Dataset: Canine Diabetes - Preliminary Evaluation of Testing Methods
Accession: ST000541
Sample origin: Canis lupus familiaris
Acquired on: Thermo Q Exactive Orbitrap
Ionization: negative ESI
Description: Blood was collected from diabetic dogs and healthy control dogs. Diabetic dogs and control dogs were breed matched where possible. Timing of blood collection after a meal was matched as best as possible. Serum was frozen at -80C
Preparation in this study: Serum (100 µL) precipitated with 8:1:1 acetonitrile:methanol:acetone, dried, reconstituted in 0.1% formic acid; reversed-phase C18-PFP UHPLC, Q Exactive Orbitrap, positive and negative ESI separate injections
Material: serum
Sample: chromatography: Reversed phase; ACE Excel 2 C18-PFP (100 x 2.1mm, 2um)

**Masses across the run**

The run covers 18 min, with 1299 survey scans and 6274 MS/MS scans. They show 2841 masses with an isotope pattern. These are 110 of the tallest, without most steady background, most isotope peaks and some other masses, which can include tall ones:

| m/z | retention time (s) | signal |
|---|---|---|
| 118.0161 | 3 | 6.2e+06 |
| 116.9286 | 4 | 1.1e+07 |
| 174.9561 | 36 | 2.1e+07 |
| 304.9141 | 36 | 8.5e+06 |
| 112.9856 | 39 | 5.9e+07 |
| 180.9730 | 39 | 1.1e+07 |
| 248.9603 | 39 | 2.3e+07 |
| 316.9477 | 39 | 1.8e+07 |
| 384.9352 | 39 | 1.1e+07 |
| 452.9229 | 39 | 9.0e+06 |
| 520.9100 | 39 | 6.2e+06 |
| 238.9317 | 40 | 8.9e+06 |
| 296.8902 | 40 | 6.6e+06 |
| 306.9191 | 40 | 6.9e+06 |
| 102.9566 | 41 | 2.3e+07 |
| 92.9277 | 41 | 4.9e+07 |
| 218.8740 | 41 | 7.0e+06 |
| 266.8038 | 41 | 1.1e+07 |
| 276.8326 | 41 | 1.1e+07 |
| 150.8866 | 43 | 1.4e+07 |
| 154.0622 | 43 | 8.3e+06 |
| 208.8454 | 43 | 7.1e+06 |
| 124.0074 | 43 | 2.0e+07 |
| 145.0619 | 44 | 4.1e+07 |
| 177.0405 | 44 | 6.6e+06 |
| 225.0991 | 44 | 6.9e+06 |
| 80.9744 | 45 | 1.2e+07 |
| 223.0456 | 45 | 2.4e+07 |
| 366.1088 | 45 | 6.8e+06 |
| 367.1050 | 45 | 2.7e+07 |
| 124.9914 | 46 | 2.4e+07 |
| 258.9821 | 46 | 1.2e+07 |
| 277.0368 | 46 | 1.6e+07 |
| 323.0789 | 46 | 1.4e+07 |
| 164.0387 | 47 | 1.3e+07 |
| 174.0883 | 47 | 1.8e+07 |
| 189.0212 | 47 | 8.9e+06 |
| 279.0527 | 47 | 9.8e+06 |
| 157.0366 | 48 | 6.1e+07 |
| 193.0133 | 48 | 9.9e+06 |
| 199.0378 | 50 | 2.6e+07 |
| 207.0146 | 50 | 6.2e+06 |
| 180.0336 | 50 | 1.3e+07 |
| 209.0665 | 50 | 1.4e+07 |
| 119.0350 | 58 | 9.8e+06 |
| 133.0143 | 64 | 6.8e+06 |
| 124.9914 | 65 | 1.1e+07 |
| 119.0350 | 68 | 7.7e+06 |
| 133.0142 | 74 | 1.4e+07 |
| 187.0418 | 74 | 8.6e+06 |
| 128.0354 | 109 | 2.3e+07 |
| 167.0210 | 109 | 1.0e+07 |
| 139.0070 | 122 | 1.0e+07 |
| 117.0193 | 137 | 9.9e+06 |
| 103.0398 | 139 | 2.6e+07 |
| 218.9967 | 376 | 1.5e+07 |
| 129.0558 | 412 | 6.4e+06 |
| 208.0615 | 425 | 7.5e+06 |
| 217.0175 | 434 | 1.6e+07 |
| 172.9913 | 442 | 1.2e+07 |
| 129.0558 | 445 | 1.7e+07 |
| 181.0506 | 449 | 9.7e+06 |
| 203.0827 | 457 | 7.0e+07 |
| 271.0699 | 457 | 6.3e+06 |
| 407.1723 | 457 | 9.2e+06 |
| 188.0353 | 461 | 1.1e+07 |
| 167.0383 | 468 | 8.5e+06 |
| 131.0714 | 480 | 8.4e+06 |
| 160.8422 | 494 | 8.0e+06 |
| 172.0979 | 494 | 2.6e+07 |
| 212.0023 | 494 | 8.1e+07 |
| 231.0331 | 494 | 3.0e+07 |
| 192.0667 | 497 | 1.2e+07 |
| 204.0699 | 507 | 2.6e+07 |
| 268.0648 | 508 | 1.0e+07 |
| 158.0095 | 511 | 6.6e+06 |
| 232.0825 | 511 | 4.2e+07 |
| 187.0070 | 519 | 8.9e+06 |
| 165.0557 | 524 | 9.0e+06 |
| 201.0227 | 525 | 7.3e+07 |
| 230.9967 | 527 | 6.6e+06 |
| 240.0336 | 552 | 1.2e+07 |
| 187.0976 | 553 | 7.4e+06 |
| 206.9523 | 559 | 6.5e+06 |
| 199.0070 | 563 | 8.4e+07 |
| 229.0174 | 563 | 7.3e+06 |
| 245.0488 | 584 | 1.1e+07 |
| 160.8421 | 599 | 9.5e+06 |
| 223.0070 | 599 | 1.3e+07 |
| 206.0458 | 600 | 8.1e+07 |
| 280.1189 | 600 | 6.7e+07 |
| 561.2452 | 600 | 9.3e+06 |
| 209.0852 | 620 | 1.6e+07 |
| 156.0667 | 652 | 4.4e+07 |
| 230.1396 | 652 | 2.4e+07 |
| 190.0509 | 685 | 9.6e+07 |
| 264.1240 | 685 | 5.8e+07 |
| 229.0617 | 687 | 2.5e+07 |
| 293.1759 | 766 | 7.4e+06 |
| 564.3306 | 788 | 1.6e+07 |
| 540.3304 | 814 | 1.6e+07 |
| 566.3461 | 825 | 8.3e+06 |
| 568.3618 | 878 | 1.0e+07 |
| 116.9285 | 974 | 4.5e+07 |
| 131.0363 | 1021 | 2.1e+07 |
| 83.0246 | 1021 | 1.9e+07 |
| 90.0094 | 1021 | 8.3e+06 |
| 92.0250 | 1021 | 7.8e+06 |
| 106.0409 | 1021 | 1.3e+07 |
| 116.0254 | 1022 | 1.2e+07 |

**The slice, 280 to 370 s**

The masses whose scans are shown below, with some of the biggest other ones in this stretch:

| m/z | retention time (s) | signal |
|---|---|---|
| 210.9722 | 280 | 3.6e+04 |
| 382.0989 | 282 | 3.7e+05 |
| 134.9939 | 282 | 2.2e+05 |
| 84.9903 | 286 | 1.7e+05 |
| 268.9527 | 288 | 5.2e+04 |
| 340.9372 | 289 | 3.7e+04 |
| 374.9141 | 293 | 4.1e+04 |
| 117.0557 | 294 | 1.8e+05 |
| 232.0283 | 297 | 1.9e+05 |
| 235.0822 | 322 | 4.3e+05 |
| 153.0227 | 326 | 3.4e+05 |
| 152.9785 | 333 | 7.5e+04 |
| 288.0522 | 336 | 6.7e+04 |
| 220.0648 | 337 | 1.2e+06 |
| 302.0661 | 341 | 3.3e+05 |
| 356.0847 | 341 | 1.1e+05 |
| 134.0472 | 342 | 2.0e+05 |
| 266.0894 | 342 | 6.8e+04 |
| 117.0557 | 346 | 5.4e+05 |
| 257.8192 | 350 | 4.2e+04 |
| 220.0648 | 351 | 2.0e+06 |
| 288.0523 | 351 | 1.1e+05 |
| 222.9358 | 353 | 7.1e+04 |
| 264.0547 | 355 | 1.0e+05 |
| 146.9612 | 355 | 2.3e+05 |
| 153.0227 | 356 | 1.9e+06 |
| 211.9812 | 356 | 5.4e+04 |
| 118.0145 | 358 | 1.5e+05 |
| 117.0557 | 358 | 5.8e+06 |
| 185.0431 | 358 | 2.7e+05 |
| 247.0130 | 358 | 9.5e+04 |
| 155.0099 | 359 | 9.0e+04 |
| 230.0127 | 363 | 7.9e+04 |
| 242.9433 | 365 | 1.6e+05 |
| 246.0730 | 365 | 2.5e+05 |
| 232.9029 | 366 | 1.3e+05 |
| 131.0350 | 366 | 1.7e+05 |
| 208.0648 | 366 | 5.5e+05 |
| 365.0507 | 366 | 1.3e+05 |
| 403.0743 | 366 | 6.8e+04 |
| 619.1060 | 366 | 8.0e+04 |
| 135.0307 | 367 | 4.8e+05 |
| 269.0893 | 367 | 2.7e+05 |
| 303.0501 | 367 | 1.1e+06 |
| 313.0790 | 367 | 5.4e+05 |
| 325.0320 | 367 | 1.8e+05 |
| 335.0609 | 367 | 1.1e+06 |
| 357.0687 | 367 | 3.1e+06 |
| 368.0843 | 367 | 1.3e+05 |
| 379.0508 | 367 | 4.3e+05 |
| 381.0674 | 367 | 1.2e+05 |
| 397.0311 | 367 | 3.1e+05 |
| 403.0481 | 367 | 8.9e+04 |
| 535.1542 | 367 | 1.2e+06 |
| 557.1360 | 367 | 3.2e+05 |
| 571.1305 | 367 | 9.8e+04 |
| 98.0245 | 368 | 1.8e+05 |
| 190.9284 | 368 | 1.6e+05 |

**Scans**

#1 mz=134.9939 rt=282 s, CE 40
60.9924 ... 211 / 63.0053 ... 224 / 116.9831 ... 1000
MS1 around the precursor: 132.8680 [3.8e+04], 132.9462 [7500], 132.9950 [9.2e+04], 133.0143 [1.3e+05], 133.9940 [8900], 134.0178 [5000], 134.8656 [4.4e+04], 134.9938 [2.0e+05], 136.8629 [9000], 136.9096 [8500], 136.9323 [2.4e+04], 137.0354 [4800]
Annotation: Ion formula probably C3H3O6-. Estimated probability 0.51.
Peak assignments: 60.9924 = CHO3- loss of C2H2O3; 116.9831 = C3HO5- loss of H2O

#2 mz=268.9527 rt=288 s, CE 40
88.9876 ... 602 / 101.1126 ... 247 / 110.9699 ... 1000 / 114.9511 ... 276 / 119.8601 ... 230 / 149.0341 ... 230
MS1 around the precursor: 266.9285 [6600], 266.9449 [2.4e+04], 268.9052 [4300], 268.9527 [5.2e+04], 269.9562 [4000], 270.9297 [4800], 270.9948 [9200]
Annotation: Likely inorganic or metal-containing ion. Estimated probability 0.80.

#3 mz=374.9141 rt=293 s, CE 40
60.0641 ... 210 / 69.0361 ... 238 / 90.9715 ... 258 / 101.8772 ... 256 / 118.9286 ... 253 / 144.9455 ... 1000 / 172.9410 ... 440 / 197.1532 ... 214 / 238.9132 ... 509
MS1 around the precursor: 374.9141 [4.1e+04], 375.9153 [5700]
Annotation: Likely inorganic or metal-containing ion. Estimated probability 0.65.

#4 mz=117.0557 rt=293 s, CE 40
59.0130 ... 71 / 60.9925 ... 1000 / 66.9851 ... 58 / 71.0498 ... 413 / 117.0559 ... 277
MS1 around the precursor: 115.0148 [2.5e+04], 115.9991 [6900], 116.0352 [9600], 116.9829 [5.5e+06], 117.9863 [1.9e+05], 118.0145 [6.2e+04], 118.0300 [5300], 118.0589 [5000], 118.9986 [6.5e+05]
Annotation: Ion formula C5H9O3-; adduct and structure open. Estimated probability 1.00.
Peak assignments: 59.0130 = C2H3O2- loss of C3H6O; 60.9925 = CHO3- loss of C4H8; 71.0498 = C4H7O- loss of CH2O2; 117.0559 = precursor

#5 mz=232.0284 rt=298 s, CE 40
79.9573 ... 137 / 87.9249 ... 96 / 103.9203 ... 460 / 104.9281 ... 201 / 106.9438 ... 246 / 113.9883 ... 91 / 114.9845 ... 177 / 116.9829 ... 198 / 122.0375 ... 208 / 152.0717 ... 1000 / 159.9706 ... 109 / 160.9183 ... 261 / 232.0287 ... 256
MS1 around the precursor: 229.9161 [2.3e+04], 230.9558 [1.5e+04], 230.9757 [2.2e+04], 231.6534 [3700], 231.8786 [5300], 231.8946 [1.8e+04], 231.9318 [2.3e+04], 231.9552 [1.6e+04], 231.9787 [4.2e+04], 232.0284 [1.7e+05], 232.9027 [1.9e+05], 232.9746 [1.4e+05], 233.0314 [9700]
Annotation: Ion formula probably C8H10NO5S-. Estimated probability 0.83.
Peak assignments: 116.9829 = C3HO5- loss of C5H9NS; 122.0375 = C7H6O2-•; 152.0717 = C8H10NO2- loss of SO3; 159.9706 = C4H2NO4S- loss of C4H8O; 232.0287 = precursor
Ranked candidates for C8H11NO5S [M-H]-: dopamine 4-O-sulfate, NCCc1ccc(OS(=O)(=O)O)c(O)c1: 16%; dopamine 3-O-sulfate, NCCc1ccc(O)c(OS(=O)(=O)O)c1: 13%; [3-(2-amino-1-hydroxyethyl)phenyl] hydrogen sulfate, NCC(O)c1cccc(OS(=O)(=O)O)c1: 12%; none of these: 59%

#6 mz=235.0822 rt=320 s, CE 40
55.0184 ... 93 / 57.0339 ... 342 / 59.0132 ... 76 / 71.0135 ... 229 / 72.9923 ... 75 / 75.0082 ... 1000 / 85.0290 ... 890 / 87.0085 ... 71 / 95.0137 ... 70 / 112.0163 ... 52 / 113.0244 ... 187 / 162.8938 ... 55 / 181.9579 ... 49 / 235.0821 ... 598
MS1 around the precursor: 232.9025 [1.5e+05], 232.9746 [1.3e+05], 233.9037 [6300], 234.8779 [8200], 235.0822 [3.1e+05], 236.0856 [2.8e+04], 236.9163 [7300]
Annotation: C9H15O7-; most likely C9H16O7 as [M-H]-. No structure assigned. Estimated probability 0.99. Likely class: Organooxygen compounds.
Peak assignments: 55.0184 = C3H3O- loss of C6H12O6; 57.0339 = C3H5O- loss of C6H10O6; 59.0132 = C2H3O2- loss of C7H12O5; 71.0135 = C3H3O2- loss of C6H12O5; 72.9923 = C2HO3- loss of C7H14O4; 75.0082 = C2H3O3- loss of C7H12O4; 85.0290 = C4H5O2- loss of C5H10O5; 87.0085 = C3H3O3- loss of C6H12O4; 95.0137 = C5H3O2-; 113.0244 = C5H5O3- loss of C4H10O4; 235.0821 = precursor

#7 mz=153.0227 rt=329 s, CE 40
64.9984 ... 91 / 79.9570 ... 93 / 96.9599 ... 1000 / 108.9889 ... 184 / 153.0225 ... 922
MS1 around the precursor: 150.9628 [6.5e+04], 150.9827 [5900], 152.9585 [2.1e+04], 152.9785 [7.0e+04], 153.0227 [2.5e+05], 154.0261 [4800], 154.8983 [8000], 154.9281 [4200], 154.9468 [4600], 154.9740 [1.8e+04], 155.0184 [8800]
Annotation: C4H9O4S-; most likely C4H10O4S as [M-H]-. No structure assigned. Estimated probability 1.00. Likely class: Organic sulfuric acids and derivatives.
Peak assignments: 96.9599 = HO4S- loss of C4H8; 153.0225 = precursor
Ranked candidates for C4H10O4S [M-H]-: Butyl hydrogen sulfate, CCCCOS(=O)(=O)O: 29%; 2-methylpropyl hydrogen sulfate, CC(C)COS(=O)(=O)O: 5%; none of these: 66%

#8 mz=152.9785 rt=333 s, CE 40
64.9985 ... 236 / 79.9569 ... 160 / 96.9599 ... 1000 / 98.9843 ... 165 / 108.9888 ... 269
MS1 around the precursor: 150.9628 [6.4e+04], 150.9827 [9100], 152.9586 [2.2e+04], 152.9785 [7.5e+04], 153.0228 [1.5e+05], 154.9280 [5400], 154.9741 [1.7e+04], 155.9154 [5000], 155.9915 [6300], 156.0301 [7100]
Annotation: Likely inorganic or metal-containing ion. Estimated probability 0.65. The spectrum may be mixed.

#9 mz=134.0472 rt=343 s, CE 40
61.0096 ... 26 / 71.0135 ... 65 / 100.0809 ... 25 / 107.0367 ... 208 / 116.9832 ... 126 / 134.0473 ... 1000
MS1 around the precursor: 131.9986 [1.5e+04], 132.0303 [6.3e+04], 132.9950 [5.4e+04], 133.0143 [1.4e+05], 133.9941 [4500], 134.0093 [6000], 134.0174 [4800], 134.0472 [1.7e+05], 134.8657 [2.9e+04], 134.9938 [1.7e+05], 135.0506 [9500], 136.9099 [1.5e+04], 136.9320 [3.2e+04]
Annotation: Ion formula C5H4N5-; adduct and structure open. Possibly formed in the source.

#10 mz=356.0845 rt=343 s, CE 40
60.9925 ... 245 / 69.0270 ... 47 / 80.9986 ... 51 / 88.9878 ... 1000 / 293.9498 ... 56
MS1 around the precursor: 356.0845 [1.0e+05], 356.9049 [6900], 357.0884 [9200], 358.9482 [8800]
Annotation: No confident match or formula.

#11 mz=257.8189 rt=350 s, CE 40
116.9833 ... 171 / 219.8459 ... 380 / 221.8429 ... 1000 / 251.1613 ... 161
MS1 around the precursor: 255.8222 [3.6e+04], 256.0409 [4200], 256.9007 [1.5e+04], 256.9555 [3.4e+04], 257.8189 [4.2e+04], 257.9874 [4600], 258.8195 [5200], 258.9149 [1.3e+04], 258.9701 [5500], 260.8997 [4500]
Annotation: Likely inorganic or metal-containing ion. Estimated probability 0.65.

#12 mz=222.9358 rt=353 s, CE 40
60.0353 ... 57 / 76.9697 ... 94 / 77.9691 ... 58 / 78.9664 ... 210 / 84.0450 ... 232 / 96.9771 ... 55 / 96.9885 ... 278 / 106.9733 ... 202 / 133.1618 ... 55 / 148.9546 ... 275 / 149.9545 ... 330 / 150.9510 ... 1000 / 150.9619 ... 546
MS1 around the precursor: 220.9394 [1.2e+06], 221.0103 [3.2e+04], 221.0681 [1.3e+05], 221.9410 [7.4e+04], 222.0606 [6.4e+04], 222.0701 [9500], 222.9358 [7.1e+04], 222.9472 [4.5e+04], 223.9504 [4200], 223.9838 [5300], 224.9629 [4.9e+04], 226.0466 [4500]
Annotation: Likely inorganic or metal-containing ion. Estimated probability 0.65.

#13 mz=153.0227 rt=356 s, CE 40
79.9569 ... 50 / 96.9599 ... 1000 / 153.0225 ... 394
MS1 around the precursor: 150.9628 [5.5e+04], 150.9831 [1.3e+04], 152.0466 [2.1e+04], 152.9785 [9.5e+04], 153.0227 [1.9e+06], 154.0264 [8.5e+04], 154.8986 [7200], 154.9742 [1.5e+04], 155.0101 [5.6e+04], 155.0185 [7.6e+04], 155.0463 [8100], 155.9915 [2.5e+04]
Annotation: C4H9O4S-; most likely C4H10O4S as [M-H]-. No structure assigned. Estimated probability 0.99. Likely class: Organic sulfuric acids and derivatives.
Peak assignments: 96.9599 = HO4S- loss of C4H8; 153.0225 = precursor
Ranked candidates for C4H10O4S [M-H]-: Butyl hydrogen sulfate, CCCCOS(=O)(=O)O: 29%; 2-methylpropyl hydrogen sulfate, CC(C)COS(=O)(=O)O: 5%; none of these: 66%

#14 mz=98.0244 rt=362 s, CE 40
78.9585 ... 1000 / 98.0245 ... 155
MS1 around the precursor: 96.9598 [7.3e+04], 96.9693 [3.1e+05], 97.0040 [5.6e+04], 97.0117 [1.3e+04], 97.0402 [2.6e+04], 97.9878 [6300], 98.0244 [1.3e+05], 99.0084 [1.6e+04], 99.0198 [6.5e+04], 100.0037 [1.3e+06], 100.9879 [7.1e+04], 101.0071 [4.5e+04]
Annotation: Ion formula C4H4NO2-; adduct and structure open. Possibly formed in the source. Some main peaks are unassigned, so the spectrum may be mixed.

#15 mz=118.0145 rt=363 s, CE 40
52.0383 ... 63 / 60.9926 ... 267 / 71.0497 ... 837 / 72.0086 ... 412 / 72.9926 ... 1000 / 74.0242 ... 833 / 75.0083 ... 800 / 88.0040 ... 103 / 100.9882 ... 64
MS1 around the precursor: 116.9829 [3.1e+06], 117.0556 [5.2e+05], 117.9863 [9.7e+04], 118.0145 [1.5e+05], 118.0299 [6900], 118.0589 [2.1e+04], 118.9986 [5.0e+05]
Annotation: Ion formula C3H4NO4-; adduct and structure open. Estimated probability 1.00.
Peak assignments: 60.9926 = CHO3- loss of C2H3NO; 72.0086 = C2H2NO2- loss of CH2O2; 72.9926 = C2HO3- loss of CH3NO; 74.0242 = C2H4NO2- loss of CO2; 75.0083 = C2H3O3- loss of HNCO; 88.0040 = C2H2NO3- loss of CH2O; 100.9882 = C3HO4- loss of NH3

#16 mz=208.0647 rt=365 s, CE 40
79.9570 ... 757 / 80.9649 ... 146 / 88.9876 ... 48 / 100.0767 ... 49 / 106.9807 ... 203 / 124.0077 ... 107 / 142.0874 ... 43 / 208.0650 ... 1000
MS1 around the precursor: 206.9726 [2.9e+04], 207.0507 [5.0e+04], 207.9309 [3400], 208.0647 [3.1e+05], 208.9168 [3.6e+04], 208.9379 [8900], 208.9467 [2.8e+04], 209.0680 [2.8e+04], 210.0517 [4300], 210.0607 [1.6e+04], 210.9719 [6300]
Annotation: C7H14NO4S-; most likely C7H15NO4S as [M-H]-. No structure assigned. Estimated probability 0.97.
Peak assignments: 80.9649 = HO3S- loss of C7H13NO; 88.9876 = C2HO4- loss of C5H13NS; 100.0767 = C5H10NO- loss of C2H4O3S; 106.9807 = C2H3O3S- loss of C5H11NO; 124.0077 = C2H6NO3S- loss of C5H8O; 142.0874 = C7H12NO2- loss of H2O2S; 208.0650 = precursor

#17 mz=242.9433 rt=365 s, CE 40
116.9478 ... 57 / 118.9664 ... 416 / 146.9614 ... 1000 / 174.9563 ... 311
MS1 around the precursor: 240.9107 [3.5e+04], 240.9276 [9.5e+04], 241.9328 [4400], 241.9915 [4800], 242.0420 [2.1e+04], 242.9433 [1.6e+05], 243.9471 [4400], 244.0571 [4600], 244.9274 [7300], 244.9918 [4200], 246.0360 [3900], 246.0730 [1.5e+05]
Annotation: Likely inorganic or metal-containing ion. Estimated probability 0.80.

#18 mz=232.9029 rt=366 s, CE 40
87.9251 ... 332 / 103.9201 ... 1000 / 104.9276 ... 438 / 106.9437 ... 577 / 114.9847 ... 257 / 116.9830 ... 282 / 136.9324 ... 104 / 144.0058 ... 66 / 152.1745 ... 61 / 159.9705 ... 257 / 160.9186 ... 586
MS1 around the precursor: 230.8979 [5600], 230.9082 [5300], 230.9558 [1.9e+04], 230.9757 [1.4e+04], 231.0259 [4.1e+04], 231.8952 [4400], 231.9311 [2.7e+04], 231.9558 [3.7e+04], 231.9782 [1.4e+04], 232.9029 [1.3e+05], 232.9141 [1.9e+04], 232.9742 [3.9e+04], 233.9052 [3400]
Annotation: Likely inorganic or metal-containing ion. Estimated probability 0.80.

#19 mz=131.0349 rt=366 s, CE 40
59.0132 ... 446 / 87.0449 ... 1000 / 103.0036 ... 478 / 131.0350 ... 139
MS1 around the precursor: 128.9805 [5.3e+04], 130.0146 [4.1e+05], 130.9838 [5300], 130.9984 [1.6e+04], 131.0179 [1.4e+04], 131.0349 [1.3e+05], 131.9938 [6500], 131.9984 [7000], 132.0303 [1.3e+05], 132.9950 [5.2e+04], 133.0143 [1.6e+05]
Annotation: C5H7O4-; most likely C5H8O4 as [M-H]-. No structure assigned. Estimated probability 0.98.
Peak assignments: 59.0132 = C2H3O2- loss of C3H4O2; 87.0449 = C4H7O2- loss of CO2; 103.0036 = C3H3O4- loss of C2H4; 131.0350 = precursor

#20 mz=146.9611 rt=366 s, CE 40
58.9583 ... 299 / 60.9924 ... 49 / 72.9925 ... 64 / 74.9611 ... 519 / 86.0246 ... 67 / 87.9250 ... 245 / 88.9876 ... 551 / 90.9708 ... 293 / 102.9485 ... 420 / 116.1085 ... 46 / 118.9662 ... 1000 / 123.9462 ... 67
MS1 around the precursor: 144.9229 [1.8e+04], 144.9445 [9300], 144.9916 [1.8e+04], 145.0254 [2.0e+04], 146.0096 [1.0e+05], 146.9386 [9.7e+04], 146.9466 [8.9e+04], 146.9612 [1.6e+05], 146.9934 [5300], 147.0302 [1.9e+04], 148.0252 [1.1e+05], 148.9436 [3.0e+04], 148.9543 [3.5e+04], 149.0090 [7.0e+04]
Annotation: Likely inorganic or metal-containing ion. Estimated probability 0.80. The spectrum may be mixed.

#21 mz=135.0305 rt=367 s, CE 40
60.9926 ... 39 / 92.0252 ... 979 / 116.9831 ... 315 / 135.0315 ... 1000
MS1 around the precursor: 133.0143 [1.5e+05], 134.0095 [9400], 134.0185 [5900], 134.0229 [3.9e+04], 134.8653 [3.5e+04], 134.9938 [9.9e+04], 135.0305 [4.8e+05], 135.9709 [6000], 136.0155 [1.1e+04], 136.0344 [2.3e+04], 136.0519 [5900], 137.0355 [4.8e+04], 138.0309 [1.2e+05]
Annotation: Ion formula C5H3N4O-; adduct and structure open. Estimated probability 0.92.
Peak assignments: 92.0252 = C4H2N3- loss of HNCO; 135.0315 = precursor

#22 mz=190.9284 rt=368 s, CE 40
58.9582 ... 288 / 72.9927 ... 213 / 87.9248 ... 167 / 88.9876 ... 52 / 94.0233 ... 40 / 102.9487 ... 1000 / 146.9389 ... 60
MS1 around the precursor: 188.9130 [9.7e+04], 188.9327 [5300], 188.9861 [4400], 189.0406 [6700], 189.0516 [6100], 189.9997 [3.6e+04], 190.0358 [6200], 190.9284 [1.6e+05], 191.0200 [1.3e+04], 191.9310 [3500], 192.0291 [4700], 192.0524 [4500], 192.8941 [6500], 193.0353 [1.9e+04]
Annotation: Likely inorganic or metal-containing ion. Estimated probability 0.80.

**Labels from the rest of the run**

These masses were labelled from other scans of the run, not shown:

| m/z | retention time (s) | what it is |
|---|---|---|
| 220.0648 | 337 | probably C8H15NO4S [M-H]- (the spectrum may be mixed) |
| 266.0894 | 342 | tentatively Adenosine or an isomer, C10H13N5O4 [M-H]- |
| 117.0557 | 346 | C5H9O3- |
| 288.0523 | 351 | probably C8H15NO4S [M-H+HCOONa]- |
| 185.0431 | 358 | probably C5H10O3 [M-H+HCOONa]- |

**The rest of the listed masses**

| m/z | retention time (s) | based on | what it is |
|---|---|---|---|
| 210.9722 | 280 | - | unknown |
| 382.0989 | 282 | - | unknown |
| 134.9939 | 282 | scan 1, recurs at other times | tentatively C3H3O6- (perhaps background, or a peak's tail) |
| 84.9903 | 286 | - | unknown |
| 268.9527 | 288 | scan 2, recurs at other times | probably an inorganic or metal-containing ion (perhaps background, or a peak's tail) |
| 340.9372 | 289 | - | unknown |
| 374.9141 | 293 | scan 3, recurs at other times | probably an inorganic or metal-containing ion (perhaps background, or a peak's tail) |
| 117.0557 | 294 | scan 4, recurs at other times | C5H9O3- (perhaps background, or a peak's tail) |
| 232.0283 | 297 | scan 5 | tentatively C8H10NO5S- |
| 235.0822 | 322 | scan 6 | probably C9H16O7 [M-H]- |
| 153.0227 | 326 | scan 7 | probably C4H10O4S [M-H]- |
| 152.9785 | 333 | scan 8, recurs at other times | probably an inorganic or metal-containing ion (perhaps background, or a peak's tail) |
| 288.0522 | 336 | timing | probably [M-H+HCOONa]- of the molecule that gives 220.0648 (C8H15NO4S) |
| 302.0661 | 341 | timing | probably [M+Cl]- of the molecule that gives 266.0894 (tentatively Adenosine or an isomer) |
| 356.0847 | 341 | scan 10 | unknown |
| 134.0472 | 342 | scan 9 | probably C5H4N5- |
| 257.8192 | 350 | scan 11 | probably an inorganic or metal-containing ion |
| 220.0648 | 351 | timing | probably [M-H]- of the molecule that gives 288.0523 (C8H15NO4S) |
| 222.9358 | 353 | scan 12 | probably an inorganic or metal-containing ion |
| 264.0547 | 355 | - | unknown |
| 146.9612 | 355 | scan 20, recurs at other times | probably an inorganic or metal-containing ion (perhaps background, or a peak's tail) |
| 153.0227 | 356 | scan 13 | probably C4H10O4S [M-H]- |
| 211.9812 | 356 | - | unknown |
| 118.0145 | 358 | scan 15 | C3H4NO4- |
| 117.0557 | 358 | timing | probably [M-H]- of the molecule that gives 185.0431 (C5H10O3) |
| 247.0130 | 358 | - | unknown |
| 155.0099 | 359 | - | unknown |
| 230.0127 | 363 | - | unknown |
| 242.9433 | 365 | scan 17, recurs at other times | probably an inorganic or metal-containing ion (perhaps background, or a peak's tail) |
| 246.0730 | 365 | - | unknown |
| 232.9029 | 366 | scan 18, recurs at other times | probably an inorganic or metal-containing ion (perhaps background, or a peak's tail) |
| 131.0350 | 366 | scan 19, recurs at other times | probably C5H8O4 [M-H]- (perhaps background, or a peak's tail) |
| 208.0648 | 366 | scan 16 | probably C7H15NO4S [M-H]- |
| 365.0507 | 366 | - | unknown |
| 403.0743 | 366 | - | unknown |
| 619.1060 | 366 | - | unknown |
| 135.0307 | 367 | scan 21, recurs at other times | C5H3N4O- (perhaps background, or a peak's tail) |
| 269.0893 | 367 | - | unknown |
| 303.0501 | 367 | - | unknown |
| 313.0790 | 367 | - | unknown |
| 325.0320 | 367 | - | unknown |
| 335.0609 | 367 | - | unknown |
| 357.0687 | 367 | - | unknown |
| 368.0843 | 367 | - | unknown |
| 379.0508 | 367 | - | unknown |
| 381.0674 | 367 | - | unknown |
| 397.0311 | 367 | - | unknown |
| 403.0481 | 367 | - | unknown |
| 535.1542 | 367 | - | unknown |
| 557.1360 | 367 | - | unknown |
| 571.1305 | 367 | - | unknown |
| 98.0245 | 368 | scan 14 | probably C4H4NO2- (the spectrum may be mixed) |
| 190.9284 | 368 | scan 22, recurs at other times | probably an inorganic or metal-containing ion (perhaps background, or a peak's tail) |

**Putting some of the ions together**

- At 337 s, 2 masses probably come from one molecule, C8H15NO4S: 220.0648 [M-H]- and 288.0522 [M-H+HCOONa]-.
- At 342 s, 2 masses probably come from one molecule, tentatively Adenosine or an isomer (C10H13N5O4): 266.0894 [M-H]- and 302.0661 [M+Cl]-.
- At 351 s, 2 masses probably come from one molecule, C8H15NO4S: 288.0523 [M-H+HCOONa]- and 220.0648 [M-H]-.
- At 358 s, 2 masses probably come from one molecule, C5H10O3: 185.0431 [M-H+HCOONa]- and 117.0557 [M-H]-.